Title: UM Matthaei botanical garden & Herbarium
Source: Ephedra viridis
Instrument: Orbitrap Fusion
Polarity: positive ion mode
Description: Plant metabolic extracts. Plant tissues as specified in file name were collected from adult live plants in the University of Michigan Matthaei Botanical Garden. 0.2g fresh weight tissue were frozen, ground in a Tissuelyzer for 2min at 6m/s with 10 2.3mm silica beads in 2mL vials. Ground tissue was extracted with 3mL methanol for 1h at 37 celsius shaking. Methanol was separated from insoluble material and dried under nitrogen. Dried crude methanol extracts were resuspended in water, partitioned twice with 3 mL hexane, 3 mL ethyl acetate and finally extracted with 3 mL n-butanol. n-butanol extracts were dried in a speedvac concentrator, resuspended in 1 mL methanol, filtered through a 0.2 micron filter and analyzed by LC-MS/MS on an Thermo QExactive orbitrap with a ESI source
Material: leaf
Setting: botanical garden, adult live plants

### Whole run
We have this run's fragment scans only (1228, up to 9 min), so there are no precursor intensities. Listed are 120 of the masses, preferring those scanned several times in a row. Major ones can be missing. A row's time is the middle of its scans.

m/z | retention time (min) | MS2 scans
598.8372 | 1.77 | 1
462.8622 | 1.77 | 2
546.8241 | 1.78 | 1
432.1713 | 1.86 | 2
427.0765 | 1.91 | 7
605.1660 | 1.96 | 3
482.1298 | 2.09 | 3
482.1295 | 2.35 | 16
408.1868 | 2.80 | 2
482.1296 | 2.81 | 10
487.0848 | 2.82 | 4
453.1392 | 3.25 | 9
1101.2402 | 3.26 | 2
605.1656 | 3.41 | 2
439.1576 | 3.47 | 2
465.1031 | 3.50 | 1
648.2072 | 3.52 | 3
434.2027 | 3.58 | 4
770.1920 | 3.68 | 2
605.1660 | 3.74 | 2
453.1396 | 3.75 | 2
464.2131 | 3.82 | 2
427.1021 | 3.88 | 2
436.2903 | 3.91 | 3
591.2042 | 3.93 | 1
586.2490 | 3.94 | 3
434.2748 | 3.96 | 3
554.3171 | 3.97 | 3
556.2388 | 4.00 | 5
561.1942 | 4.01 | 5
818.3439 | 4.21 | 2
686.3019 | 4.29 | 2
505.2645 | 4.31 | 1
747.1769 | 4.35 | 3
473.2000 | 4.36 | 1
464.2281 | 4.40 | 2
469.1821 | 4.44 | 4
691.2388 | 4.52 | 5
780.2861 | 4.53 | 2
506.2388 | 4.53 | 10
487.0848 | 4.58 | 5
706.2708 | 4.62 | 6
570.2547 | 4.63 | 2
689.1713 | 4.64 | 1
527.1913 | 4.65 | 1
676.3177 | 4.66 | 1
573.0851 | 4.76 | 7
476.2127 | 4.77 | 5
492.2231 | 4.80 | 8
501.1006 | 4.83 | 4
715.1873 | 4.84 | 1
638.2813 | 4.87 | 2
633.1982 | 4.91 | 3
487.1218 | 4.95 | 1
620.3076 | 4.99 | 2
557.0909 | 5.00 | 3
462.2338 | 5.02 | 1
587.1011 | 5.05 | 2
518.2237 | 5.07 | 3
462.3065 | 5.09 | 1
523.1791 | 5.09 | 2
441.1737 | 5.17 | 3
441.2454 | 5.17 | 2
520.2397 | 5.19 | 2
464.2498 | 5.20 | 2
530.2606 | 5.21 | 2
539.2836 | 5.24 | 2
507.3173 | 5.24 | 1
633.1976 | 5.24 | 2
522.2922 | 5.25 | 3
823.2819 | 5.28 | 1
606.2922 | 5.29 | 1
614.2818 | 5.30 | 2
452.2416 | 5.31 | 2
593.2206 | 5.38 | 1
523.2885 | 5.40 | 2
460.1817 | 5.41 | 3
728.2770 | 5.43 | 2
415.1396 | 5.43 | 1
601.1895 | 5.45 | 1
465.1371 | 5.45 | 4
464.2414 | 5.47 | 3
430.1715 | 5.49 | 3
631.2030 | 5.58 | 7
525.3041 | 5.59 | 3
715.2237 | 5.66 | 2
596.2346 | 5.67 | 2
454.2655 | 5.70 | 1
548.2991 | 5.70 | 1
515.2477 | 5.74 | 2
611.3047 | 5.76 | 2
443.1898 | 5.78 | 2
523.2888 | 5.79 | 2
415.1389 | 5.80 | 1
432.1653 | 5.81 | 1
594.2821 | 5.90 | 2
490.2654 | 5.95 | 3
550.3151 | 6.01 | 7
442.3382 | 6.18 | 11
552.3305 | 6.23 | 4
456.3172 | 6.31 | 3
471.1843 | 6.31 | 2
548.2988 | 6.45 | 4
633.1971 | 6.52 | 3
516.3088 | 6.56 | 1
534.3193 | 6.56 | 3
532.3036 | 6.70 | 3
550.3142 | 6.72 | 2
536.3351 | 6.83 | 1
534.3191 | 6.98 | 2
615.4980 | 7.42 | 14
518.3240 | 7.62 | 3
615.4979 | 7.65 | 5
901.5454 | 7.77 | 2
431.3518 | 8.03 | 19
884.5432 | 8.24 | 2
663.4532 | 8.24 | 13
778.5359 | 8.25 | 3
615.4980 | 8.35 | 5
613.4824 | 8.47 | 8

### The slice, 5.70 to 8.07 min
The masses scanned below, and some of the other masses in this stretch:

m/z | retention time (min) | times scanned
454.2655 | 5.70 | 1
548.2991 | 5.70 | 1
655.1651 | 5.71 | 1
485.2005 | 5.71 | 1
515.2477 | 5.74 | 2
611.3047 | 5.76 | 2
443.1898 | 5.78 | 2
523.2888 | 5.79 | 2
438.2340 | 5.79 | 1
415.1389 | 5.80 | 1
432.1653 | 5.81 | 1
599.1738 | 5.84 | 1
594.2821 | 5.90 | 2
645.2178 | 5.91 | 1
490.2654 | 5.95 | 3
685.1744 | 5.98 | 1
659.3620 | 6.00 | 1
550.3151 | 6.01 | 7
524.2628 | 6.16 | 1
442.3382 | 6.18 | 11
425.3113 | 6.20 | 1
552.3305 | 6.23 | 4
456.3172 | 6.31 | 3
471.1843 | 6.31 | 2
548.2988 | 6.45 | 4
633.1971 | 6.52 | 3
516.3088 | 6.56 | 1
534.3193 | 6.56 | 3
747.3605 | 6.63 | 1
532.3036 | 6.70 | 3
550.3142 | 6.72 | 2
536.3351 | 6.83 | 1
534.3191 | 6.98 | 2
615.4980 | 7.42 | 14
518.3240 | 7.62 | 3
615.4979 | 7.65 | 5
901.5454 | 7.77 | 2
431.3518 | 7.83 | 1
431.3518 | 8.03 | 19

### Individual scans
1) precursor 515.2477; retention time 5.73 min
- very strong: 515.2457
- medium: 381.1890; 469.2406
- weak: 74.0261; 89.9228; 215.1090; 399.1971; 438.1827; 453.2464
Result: Ion formula probably C23H40NaO11+. Another ion of the same compound would help confirm this.
Peak assignments:
- m/z 381.1890 C18H30NaO7+
- m/z 453.2464 C22H38NaO8+ (loss of CH2O3)
- m/z 469.2406 C22H38NaO9+ (loss of CH2O2)
- m/z 515.2457 C23H40NaO11+ precursor

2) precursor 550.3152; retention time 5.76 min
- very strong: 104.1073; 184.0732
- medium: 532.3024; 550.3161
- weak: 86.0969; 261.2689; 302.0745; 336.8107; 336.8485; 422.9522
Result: Composition C26H49NO9P+; not identified further. Likely class: Glycerophospholipids.
Peak assignments:
- m/z 86.0969 C5H12N+
- m/z 104.1073 C5H14NO+
- m/z 184.0732 C5H15NO4P+
- m/z 532.3024 C26H47NO8P+ (loss of H2O)
- m/z 550.3161 C26H49NO9P+ precursor

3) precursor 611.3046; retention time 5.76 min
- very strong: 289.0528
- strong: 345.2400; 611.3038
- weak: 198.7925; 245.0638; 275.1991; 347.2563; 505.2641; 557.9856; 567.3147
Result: C29H48NaO12+; most likely C29H48O12 as [M+Na]+. No structure assigned. Likely class: Prenol lipids.
Peak assignments:
- m/z 245.0638 C8H14NaO7+
- m/z 289.0528 C9H14NaO9+
- m/z 345.2400 C20H34NaO3+
- m/z 567.3147 C28H48NaO10+ (loss of CO2)
- m/z 611.3038 C29H48NaO12+ precursor

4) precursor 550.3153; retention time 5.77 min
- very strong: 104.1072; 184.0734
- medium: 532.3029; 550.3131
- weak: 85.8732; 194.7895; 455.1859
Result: Tentatively the lipid LPC 18:3;O2 (C26H48NO9P, [M+H]+).
Peak assignments:
- m/z 104.1072 C5H14NO+
- m/z 184.0734 C5H15NO4P+
- m/z 532.3029 C26H47NO8P+ (loss of H2O)
- m/z 550.3131 C26H49NO9P+ precursor

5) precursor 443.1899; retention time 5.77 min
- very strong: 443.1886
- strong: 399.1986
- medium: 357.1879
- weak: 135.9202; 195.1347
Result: C19H32NaO10+; most likely C19H32O10 as [M+Na]+. No structure assigned.
Peak assignments:
- m/z 195.1347 C10H20NaO2+
- m/z 357.1879 C16H30NaO7+ (loss of C3H2O3)
- m/z 399.1986 C18H32NaO8+ (loss of CO2)
- m/z 443.1886 C19H32NaO10+ precursor

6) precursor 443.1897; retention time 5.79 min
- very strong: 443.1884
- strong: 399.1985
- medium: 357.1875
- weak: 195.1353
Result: C19H32NaO10+; most likely C19H32O10 as [M+Na]+. No structure assigned.
Peak assignments:
- m/z 195.1353 C10H20NaO2+
- m/z 357.1875 C16H30NaO7+ (loss of C3H2O3)
- m/z 399.1985 C18H32NaO8+ (loss of CO2)
- m/z 443.1884 C19H32NaO10+ precursor

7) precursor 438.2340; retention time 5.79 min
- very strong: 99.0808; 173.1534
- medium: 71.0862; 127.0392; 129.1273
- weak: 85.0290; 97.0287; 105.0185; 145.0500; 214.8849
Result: Elutes with scan 5, and the two masses fit one molecule, C19H32O10, as [M+Na]+ there and [M+NH4]+ here. So this ion is probably C19H36NO10+.
Peak assignments:
- m/z 71.0862 C5H11+
- m/z 85.0290 C4H5O2+
- m/z 97.0287 C5H5O2+
- m/z 99.0808 C6H11O+
- m/z 105.0185 C3H5O4+
- m/z 127.0392 C6H7O3+
- m/z 129.1273 C8H17O+
- m/z 145.0500 C6H9O4+
- m/z 173.1534 C10H21O2+

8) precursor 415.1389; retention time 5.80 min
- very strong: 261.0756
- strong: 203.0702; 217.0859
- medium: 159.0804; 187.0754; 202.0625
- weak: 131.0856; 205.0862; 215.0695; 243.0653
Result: C22H23O8+; most likely C22H22O8 as [M+H]+. No structure assigned. Likely class: Lignan lactones.
Peak assignments:
- m/z 131.0856 C10H11+
- m/z 159.0804 C11H11O+
- m/z 187.0754 C12H11O2+
- m/z 202.0625 C12H10O3+•
- m/z 203.0702 C12H11O3+
- m/z 215.0695 C13H11O3+
- m/z 217.0859 C13H13O3+
- m/z 261.0756 C14H13O5+

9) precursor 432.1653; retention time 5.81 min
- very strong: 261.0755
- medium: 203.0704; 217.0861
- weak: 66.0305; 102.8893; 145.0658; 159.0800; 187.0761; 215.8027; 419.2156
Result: Elutes with scan 8, and the two masses fit one molecule, C22H22O8, as [M+H]+ there and [M+NH4]+ here. [M+NH4]+ of C22H22O8; best candidate, uncertain: COc1cc(C2c3cc4c(c(OC)c3CC3COC(=O)C32)OCO4)cc(OC)c1O. Likely class: Lignan lactones.
Candidates for C22H22O8 [M+NH4]+, with the chance of each:
- 0.53 COc1cc(C2c3cc4c(c(OC)c3CC3COC(=O)C32)OCO4)cc(OC)c1O
- 0.06 COc1cc(C2c3c(cc4c(c3OC)OCO4)CC3COC(=O)C32)cc(OC)c1O (in silico)
- 0.05 COc1cc(C2c3cc4c(cc3C(OC)C3COC(=O)C23)OCO4)cc(OC)c1O
- 0.36 none of these
Peak assignments:
- m/z 159.0800 C11H11O+
- m/z 187.0761 C12H11O2+
- m/z 203.0704 C12H11O3+
- m/z 217.0861 C13H13O3+
- m/z 261.0755 C14H13O5+

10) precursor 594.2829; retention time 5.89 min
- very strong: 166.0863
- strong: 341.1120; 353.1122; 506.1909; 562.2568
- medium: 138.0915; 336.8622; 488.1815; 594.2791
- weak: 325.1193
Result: Ion formula probably C32H40N3O8+.
Peak assignments:
- m/z 138.0915 C8H12NO+
- m/z 166.0863 C9H12NO2+
- m/z 325.1193 C18H17N2O4+
- m/z 341.1120 C18H17N2O5+
- m/z 353.1122 C19H17N2O5+
- m/z 488.1815 C29H28O7+•
- m/z 506.1909 C27H28N3O7+ (loss of C5H12O)
- m/z 562.2568 C31H36N3O7+ (loss of CH4O)
- m/z 594.2791 C32H40N3O8+ precursor

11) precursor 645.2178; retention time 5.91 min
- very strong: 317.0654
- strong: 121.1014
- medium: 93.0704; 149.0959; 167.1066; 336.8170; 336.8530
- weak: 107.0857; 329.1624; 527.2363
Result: Ion formula probably C32H37O14+.
Peak assignments:
- m/z 93.0704 C7H9+
- m/z 107.0857 C8H11+
- m/z 121.1014 C9H13+
- m/z 149.0959 C10H13O+
- m/z 167.1066 C10H15O2+
- m/z 317.0654 C16H13O7+

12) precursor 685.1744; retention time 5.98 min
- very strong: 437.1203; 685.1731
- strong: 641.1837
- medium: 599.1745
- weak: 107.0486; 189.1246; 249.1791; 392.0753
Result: Ion formula probably C31H34NaO16+.
Peak assignments:
- m/z 107.0486 C7H7O+
- m/z 189.1246 C11H18NaO+
- m/z 437.1203 C22H22NaO8+
- m/z 599.1745 C28H32NaO13+ (loss of C3H2O3)
- m/z 641.1837 C30H34NaO14+ (loss of CO2)
- m/z 685.1731 C31H34NaO16+ precursor

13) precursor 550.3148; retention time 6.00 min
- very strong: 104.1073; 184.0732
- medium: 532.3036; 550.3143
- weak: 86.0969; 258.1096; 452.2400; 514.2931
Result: Composition C26H49NO9P+; not identified further. Likely class: Glycerophospholipids.
Peak assignments:
- m/z 86.0969 C5H12N+
- m/z 104.1073 C5H14NO+
- m/z 184.0732 C5H15NO4P+
- m/z 452.2400 C20H39NO8P+ (loss of C6H10O)
- m/z 532.3036 C26H47NO8P+ (loss of H2O)
- m/z 550.3143 C26H49NO9P+ precursor

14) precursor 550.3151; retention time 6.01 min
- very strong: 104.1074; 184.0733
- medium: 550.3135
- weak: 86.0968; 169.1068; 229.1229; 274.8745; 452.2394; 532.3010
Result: Composition C26H49NO9P+; not identified further. Likely class: Glycerophospholipids.
Peak assignments:
- m/z 86.0968 C5H12N+
- m/z 104.1074 C5H14NO+
- m/z 184.0733 C5H15NO4P+
- m/z 452.2394 C20H39NO8P+ (loss of C6H10O)
- m/z 532.3010 C26H47NO8P+ (loss of H2O)
- m/z 550.3135 C26H49NO9P+ precursor

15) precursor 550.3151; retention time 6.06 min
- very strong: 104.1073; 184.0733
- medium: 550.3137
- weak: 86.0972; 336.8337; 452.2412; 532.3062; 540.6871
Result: Composition C26H49NO9P+; not identified further. Likely class: Glycerophospholipids.
Peak assignments:
- m/z 86.0972 C5H12N+
- m/z 104.1073 C5H14NO+
- m/z 184.0733 C5H15NO4P+
- m/z 452.2412 C20H39NO8P+ (loss of C6H10O)
- m/z 532.3062 C26H47NO8P+ (loss of H2O)
- m/z 550.3137 C26H49NO9P+ precursor

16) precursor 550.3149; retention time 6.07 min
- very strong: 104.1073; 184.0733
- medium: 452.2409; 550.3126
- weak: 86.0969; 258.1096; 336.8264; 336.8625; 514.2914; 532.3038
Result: Composition C26H49NO9P+; not identified further. Likely class: Glycerophospholipids.
Peak assignments:
- m/z 86.0969 C5H12N+
- m/z 104.1073 C5H14NO+
- m/z 184.0733 C5H15NO4P+
- m/z 452.2409 C20H39NO8P+ (loss of C6H10O)
- m/z 532.3038 C26H47NO8P+ (loss of H2O)
- m/z 550.3126 C26H49NO9P+ precursor

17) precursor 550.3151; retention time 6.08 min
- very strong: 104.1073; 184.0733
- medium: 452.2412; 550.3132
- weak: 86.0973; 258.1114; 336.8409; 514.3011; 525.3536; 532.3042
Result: Composition C26H49NO9P+; not identified further.
Peak assignments:
- m/z 86.0973 C5H12N+
- m/z 104.1073 C5H14NO+
- m/z 184.0733 C5H15NO4P+
- m/z 452.2412 C20H39NO8P+ (loss of C6H10O)
- m/z 532.3042 C26H47NO8P+ (loss of H2O)
- m/z 550.3132 C26H49NO9P+ precursor

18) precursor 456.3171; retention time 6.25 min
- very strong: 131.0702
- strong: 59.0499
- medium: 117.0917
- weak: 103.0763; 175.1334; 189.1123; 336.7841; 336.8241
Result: C21H46NO9+; most likely C21H42O9 as [M+NH4]+. No structure assigned. Likely class: Organooxygen compounds.
Candidates for C21H42O9 [M+NH4]+, with the chance of each:
- 0.15 CC(O)COC(C)COC(C)COC(C)COC(C)COC(C)COC(C)C(=O)O (in silico)
- 0.05 CC(O)COC(C)COC(C)COC(C)COC(C)COC(C)COCCC(=O)O
- 0.80 none of these
Peak assignments:
- m/z 59.0499 C3H7O+
- m/z 103.0763 C5H11O2+
- m/z 117.0917 C6H13O2+
- m/z 131.0702 C6H11O3+
- m/z 189.1123 C9H17O4+

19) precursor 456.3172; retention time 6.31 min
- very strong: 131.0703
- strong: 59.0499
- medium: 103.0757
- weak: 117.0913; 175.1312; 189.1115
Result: C21H46NO9+; most likely C21H42O9 as [M+NH4]+. No structure assigned. Likely class: Organooxygen compounds.
Candidates for C21H42O9 [M+NH4]+, with the chance of each:
- 0.15 CC(O)COC(C)COC(C)COC(C)COC(C)COC(C)COC(C)C(=O)O (in silico)
- 0.05 CC(O)COC(C)COC(C)COC(C)COC(C)COC(C)COCCC(=O)O
- 0.80 none of these
Peak assignments:
- m/z 59.0499 C3H7O+
- m/z 103.0757 C5H11O2+
- m/z 117.0913 C6H13O2+
- m/z 131.0703 C6H11O3+
- m/z 189.1115 C9H17O4+

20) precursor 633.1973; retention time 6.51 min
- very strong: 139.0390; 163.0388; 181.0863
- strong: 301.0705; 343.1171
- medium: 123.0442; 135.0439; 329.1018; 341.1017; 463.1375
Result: C34H33O12+; most likely C34H32O12 as [M+H]+. No structure assigned.
Peak assignments:
- m/z 123.0442 C7H7O2+
- m/z 135.0439 C8H7O2+
- m/z 139.0390 C7H7O3+
- m/z 163.0388 C9H7O3+
- m/z 181.0863 C10H13O3+
- m/z 301.0705 C16H13O6+
- m/z 329.1018 C18H17O6+
- m/z 341.1017 C19H17O6+
- m/z 343.1171 C19H19O6+
- m/z 463.1375 C26H23O8+

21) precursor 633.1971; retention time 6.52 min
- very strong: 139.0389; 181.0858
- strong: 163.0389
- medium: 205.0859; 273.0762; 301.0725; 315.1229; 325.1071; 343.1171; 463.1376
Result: C34H33O12+; most likely C34H32O12 as [M+H]+. No structure assigned.
Peak assignments:
- m/z 139.0389 C7H7O3+
- m/z 163.0389 C9H7O3+
- m/z 181.0858 C10H13O3+
- m/z 205.0859 C12H13O3+
- m/z 273.0762 C15H13O5+
- m/z 301.0725 C16H13O6+
- m/z 315.1229 C18H19O5+
- m/z 325.1071 C19H17O5+
- m/z 343.1171 C19H19O6+
- m/z 463.1376 C26H23O8+

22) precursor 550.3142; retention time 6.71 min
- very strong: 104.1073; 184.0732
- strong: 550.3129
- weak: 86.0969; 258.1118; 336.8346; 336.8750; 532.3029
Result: Composition C26H49NO9P+; not identified further. Likely class: Glycerophospholipids.
Peak assignments:
- m/z 86.0969 C5H12N+
- m/z 104.1073 C5H14NO+
- m/z 184.0732 C5H15NO4P+
- m/z 532.3029 C26H47NO8P+ (loss of H2O)
- m/z 550.3129 C26H49NO9P+ precursor

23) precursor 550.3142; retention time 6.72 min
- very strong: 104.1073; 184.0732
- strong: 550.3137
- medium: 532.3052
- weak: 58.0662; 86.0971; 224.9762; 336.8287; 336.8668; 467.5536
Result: Composition C26H49NO9P+; not identified further. Likely class: Glycerophospholipids.
Peak assignments:
- m/z 86.0971 C5H12N+
- m/z 104.1073 C5H14NO+
- m/z 184.0732 C5H15NO4P+
- m/z 532.3052 C26H47NO8P+ (loss of H2O)
- m/z 550.3137 C26H49NO9P+ precursor

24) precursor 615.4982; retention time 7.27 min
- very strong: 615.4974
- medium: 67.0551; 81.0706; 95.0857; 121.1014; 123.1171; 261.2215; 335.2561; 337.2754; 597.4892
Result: Composition C39H67O5+; not identified further.
Peak assignments:
- m/z 67.0551 C5H7+
- m/z 81.0706 C6H9+
- m/z 95.0857 C7H11+
- m/z 121.1014 C9H13+
- m/z 123.1171 C9H15+
- m/z 261.2215 C18H29O+
- m/z 337.2754 C21H37O3+
- m/z 597.4892 C39H65O4+ (loss of H2O)
- m/z 615.4974 C39H67O5+ precursor

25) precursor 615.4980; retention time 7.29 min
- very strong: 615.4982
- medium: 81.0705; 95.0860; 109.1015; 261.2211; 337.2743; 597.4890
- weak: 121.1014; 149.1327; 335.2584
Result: Composition C39H67O5+; not identified further. Likely class: Glycerolipids.
Peak assignments:
- m/z 81.0705 C6H9+
- m/z 95.0860 C7H11+
- m/z 109.1015 C8H13+
- m/z 121.1014 C9H13+
- m/z 149.1327 C11H17+
- m/z 261.2211 C18H29O+
- m/z 335.2584 C21H35O3+
- m/z 337.2743 C21H37O3+
- m/z 597.4890 C39H65O4+ (loss of H2O)
- m/z 615.4982 C39H67O5+ precursor

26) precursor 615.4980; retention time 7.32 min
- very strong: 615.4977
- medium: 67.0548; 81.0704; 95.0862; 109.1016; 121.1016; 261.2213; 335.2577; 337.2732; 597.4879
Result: Composition C39H67O5+; not identified further. Likely class: Glycerolipids.
Peak assignments:
- m/z 67.0548 C5H7+
- m/z 81.0704 C6H9+
- m/z 95.0862 C7H11+
- m/z 109.1016 C8H13+
- m/z 121.1016 C9H13+
- m/z 261.2213 C18H29O+
- m/z 335.2577 C21H35O3+
- m/z 337.2732 C21H37O3+
- m/z 597.4879 C39H65O4+ (loss of H2O)
- m/z 615.4977 C39H67O5+ precursor

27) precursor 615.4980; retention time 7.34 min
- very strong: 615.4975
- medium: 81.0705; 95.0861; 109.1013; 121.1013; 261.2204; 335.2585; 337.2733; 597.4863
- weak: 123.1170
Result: Composition C39H67O5+; not identified further. Likely class: Glycerolipids.
Peak assignments:
- m/z 81.0705 C6H9+
- m/z 95.0861 C7H11+
- m/z 109.1013 C8H13+
- m/z 121.1013 C9H13+
- m/z 123.1170 C9H15+
- m/z 261.2204 C18H29O+
- m/z 335.2585 C21H35O3+
- m/z 337.2733 C21H37O3+
- m/z 597.4863 C39H65O4+ (loss of H2O)
- m/z 615.4975 C39H67O5+ precursor

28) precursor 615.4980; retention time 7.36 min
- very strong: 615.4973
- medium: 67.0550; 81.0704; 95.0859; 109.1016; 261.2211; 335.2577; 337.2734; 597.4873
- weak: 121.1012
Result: C39H67O5+; most likely C39H66O5 as [M+H]+. No structure assigned. Likely class: Glycerolipids.
Peak assignments:
- m/z 67.0550 C5H7+
- m/z 81.0704 C6H9+
- m/z 95.0859 C7H11+
- m/z 109.1016 C8H13+
- m/z 121.1012 C9H13+
- m/z 261.2211 C18H29O+
- m/z 335.2577 C21H35O3+
- m/z 337.2734 C21H37O3+
- m/z 597.4873 C39H65O4+ (loss of H2O)
- m/z 615.4973 C39H67O5+ precursor

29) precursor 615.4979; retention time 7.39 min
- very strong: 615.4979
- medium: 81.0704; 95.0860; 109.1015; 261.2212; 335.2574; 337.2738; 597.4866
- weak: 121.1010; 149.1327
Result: C39H67O5+; most likely C39H66O5 as [M+H]+. No structure assigned. Likely class: Glycerolipids.
Peak assignments:
- m/z 81.0704 C6H9+
- m/z 95.0860 C7H11+
- m/z 109.1015 C8H13+
- m/z 121.1010 C9H13+
- m/z 149.1327 C11H17+
- m/z 261.2212 C18H29O+
- m/z 335.2574 C21H35O3+
- m/z 337.2738 C21H37O3+
- m/z 597.4866 C39H65O4+ (loss of H2O)
- m/z 615.4979 C39H67O5+ precursor

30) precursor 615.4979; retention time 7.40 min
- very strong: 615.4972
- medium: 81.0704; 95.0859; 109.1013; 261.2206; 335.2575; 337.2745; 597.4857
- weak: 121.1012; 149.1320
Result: C39H67O5+; most likely C39H66O5 as [M+H]+. No structure assigned. Likely class: Glycerolipids.
Peak assignments:
- m/z 81.0704 C6H9+
- m/z 95.0859 C7H11+
- m/z 109.1013 C8H13+
- m/z 121.1012 C9H13+
- m/z 149.1320 C11H17+
- m/z 261.2206 C18H29O+
- m/z 335.2575 C21H35O3+
- m/z 337.2745 C21H37O3+
- m/z 597.4857 C39H65O4+ (loss of H2O)
- m/z 615.4972 C39H67O5+ precursor

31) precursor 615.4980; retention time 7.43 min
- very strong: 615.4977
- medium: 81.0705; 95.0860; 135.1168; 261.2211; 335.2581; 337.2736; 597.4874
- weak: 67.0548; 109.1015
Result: Composition C39H67O5+; not identified further. Likely class: Glycerolipids.
Peak assignments:
- m/z 67.0548 C5H7+
- m/z 81.0705 C6H9+
- m/z 95.0860 C7H11+
- m/z 109.1015 C8H13+
- m/z 135.1168 C10H15+
- m/z 261.2211 C18H29O+
- m/z 335.2581 C21H35O3+
- m/z 337.2736 C21H37O3+
- m/z 597.4874 C39H65O4+ (loss of H2O)
- m/z 615.4977 C39H67O5+ precursor

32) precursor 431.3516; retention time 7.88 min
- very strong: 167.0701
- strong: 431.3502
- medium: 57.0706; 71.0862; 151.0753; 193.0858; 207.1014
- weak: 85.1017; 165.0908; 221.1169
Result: Composition C28H47O3+; not identified further. Likely class: Prenol lipids.
Peak assignments:
- m/z 57.0706 C4H9+
- m/z 71.0862 C5H11+
- m/z 85.1017 C6H13+
- m/z 151.0753 C9H11O2+
- m/z 165.0908 C10H13O2+
- m/z 167.0701 C9H11O3+
- m/z 193.0858 C11H13O3+
- m/z 207.1014 C12H15O3+
- m/z 221.1169 C13H17O3+
- m/z 431.3502 C28H47O3+ precursor

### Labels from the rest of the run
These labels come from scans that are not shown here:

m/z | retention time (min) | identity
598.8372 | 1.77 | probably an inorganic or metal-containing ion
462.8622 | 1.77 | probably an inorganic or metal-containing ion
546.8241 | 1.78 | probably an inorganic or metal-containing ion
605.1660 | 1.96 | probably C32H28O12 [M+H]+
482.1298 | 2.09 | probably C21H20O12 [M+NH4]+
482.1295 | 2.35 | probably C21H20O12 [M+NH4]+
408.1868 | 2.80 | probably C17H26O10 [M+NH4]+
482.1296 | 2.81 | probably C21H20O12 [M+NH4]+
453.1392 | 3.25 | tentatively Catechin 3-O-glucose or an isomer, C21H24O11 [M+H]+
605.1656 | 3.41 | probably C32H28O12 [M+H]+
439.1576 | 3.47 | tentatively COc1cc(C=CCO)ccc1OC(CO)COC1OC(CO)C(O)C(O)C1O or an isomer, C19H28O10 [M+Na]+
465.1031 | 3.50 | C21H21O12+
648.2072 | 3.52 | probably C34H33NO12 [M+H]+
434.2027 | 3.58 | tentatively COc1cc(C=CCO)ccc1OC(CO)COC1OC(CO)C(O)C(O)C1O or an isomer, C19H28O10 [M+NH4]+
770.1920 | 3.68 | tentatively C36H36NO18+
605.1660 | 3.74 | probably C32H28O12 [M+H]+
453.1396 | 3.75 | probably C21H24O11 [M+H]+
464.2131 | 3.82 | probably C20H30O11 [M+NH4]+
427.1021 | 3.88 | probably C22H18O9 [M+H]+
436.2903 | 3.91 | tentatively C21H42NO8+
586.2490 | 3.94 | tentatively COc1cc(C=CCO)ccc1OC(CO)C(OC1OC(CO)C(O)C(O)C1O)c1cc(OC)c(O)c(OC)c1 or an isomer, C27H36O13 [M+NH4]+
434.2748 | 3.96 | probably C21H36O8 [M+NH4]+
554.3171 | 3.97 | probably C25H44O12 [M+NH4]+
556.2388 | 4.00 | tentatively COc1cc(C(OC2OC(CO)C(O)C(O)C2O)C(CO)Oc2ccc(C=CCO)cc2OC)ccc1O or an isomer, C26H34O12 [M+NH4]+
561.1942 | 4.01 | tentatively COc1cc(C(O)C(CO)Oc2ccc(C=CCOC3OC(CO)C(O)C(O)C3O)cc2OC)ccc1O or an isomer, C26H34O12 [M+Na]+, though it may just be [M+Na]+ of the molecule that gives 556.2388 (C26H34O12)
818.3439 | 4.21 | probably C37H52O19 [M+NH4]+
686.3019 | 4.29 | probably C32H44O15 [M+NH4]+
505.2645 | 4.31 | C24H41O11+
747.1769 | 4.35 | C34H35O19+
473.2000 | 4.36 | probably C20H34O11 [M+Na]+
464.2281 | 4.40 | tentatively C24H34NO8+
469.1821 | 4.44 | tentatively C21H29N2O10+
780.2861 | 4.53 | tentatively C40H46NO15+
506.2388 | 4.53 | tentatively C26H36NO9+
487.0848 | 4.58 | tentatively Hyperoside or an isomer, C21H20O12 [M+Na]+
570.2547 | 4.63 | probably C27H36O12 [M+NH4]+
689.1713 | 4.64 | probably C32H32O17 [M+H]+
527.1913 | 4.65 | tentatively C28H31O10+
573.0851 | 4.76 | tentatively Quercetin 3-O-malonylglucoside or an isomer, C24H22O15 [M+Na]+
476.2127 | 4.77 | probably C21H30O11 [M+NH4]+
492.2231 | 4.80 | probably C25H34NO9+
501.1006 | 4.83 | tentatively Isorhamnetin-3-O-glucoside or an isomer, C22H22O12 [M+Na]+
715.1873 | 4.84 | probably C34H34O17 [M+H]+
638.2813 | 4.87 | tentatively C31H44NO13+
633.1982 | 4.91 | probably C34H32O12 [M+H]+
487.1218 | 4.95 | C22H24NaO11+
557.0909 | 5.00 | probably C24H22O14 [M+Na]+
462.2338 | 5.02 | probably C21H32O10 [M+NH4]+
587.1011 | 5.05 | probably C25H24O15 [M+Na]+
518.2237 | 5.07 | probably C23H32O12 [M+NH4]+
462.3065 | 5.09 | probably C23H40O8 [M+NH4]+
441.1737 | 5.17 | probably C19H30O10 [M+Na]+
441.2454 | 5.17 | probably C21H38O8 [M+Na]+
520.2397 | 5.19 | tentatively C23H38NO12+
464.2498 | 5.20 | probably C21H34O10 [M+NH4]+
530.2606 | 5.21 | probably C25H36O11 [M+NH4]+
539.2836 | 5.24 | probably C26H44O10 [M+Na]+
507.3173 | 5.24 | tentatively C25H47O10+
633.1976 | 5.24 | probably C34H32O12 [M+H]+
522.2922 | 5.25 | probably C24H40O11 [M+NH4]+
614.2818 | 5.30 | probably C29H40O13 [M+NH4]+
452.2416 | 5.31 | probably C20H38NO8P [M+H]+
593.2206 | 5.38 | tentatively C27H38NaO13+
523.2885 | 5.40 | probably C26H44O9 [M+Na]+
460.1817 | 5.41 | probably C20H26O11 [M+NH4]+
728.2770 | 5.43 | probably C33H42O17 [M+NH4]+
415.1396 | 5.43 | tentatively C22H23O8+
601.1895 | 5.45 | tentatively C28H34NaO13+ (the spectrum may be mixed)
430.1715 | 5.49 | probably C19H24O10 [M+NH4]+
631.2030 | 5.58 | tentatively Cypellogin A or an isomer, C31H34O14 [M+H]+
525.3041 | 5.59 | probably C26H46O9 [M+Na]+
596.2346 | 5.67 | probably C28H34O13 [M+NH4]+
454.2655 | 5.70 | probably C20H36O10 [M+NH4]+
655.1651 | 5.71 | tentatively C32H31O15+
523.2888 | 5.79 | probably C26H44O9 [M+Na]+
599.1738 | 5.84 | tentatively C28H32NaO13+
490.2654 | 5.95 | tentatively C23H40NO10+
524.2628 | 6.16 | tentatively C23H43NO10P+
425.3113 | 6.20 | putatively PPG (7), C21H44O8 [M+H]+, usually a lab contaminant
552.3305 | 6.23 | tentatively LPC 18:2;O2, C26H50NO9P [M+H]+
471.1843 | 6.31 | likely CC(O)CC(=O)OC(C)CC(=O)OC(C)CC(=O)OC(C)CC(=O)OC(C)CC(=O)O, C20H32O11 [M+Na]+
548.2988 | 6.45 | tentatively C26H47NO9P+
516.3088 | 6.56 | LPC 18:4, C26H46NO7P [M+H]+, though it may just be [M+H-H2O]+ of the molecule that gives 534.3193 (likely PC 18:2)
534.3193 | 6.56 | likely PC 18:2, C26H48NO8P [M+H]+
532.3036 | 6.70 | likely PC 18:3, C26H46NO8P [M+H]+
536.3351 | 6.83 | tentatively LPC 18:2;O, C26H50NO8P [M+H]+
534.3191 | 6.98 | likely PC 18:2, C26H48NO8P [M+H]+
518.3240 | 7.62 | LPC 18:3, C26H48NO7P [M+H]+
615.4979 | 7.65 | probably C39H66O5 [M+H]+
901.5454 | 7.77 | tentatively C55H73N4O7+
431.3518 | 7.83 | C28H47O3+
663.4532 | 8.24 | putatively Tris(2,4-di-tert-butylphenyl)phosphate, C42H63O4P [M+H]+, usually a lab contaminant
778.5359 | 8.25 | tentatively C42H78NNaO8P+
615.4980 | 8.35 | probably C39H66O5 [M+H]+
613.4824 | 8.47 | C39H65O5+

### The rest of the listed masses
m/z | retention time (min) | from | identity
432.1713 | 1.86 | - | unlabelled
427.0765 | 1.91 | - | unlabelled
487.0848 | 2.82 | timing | probably [M+Na]+ of the molecule that gives 482.1296 (C21H20O12)
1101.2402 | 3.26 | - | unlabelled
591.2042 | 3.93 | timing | probably [M+Na]+ of the molecule that gives 586.2490 (C27H36O13)
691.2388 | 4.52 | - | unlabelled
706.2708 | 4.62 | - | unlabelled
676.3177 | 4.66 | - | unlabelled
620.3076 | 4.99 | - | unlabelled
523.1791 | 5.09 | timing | probably [M+Na]+ of the molecule that gives 518.2237 (C23H32O12)
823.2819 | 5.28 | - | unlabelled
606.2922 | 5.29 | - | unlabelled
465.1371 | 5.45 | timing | probably [M+Na]+ of the molecule that gives 460.1817 (C20H26O11)
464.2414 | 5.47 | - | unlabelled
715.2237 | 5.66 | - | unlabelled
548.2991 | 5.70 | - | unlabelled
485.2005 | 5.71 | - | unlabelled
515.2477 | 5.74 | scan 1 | tentatively C23H40NaO11+
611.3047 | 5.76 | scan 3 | probably C29H48O12 [M+Na]+
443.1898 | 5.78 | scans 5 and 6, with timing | probably [M+Na]+ of the molecule that gives 438.2340 (C19H32O10)
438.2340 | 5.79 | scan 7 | probably C19H32O10 [M+NH4]+
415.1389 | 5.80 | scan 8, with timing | probably [M+H]+ of the molecule that gives 432.1653 (C22H22O8)
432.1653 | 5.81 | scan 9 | tentatively COc1cc(C2c3cc4c(c(OC)c3CC3COC(=O)C32)OCO4)cc(OC)c1O, C22H22O8 [M+NH4]+
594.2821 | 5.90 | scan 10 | tentatively C32H40N3O8+
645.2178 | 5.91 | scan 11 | tentatively C32H37O14+
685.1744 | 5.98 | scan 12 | tentatively C31H34NaO16+
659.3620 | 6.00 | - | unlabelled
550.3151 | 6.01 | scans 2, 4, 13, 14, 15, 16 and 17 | tentatively LPC 18:3;O2, C26H48NO9P [M+H]+
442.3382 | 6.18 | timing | probably [M+NH4]+ of the molecule that gives 425.3113 (putatively PPG (7)), usually a lab contaminant
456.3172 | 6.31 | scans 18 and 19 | probably C21H42O9 [M+NH4]+
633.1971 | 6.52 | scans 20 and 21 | probably C34H32O12 [M+H]+
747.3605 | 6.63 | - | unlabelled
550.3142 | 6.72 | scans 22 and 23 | C26H49NO9P+
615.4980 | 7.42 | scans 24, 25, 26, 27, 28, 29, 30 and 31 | probably C39H66O5 [M+H]+
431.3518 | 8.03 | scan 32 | C28H47O3+
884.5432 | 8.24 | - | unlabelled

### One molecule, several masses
- At 2.81 min, 2 masses probably come from one molecule, C21H20O12: 482.1296 [M+NH4]+ and 487.0848 [M+Na]+.
- At 3.94 min, 2 masses probably come from one molecule, tentatively COc1cc(C=CCO)ccc1OC(CO)C(OC1OC(CO)C(O)C(O)C1O)c1cc(OC)c(O)c(OC)c1 or an isomer (C27H36O13): 586.2490 [M+NH4]+ and 591.2042 [M+Na]+.
- At 5.07 min, 2 masses probably come from one molecule, C23H32O12: 518.2237 [M+NH4]+ and 523.1791 [M+Na]+.
- At 5.41 min, 2 masses probably come from one molecule, C20H26O11: 460.1817 [M+NH4]+ and 465.1371 [M+Na]+.
- At 5.79 min, 2 masses probably come from one molecule, C19H32O10: 438.2340 [M+NH4]+ and 443.1898 [M+Na]+.
- At 5.81 min, 2 masses probably come from one molecule, tentatively COc1cc(C2c3cc4c(c(OC)c3CC3COC(=O)C32)OCO4)cc(OC)c1O (C22H22O8): 432.1653 [M+NH4]+ and 415.1389 [M+H]+.
- At 6.20 min, 2 masses probably come from one molecule, putatively PPG (7) (C21H44O8), usually a lab contaminant: 425.3113 [M+H]+ and 442.3382 [M+NH4]+.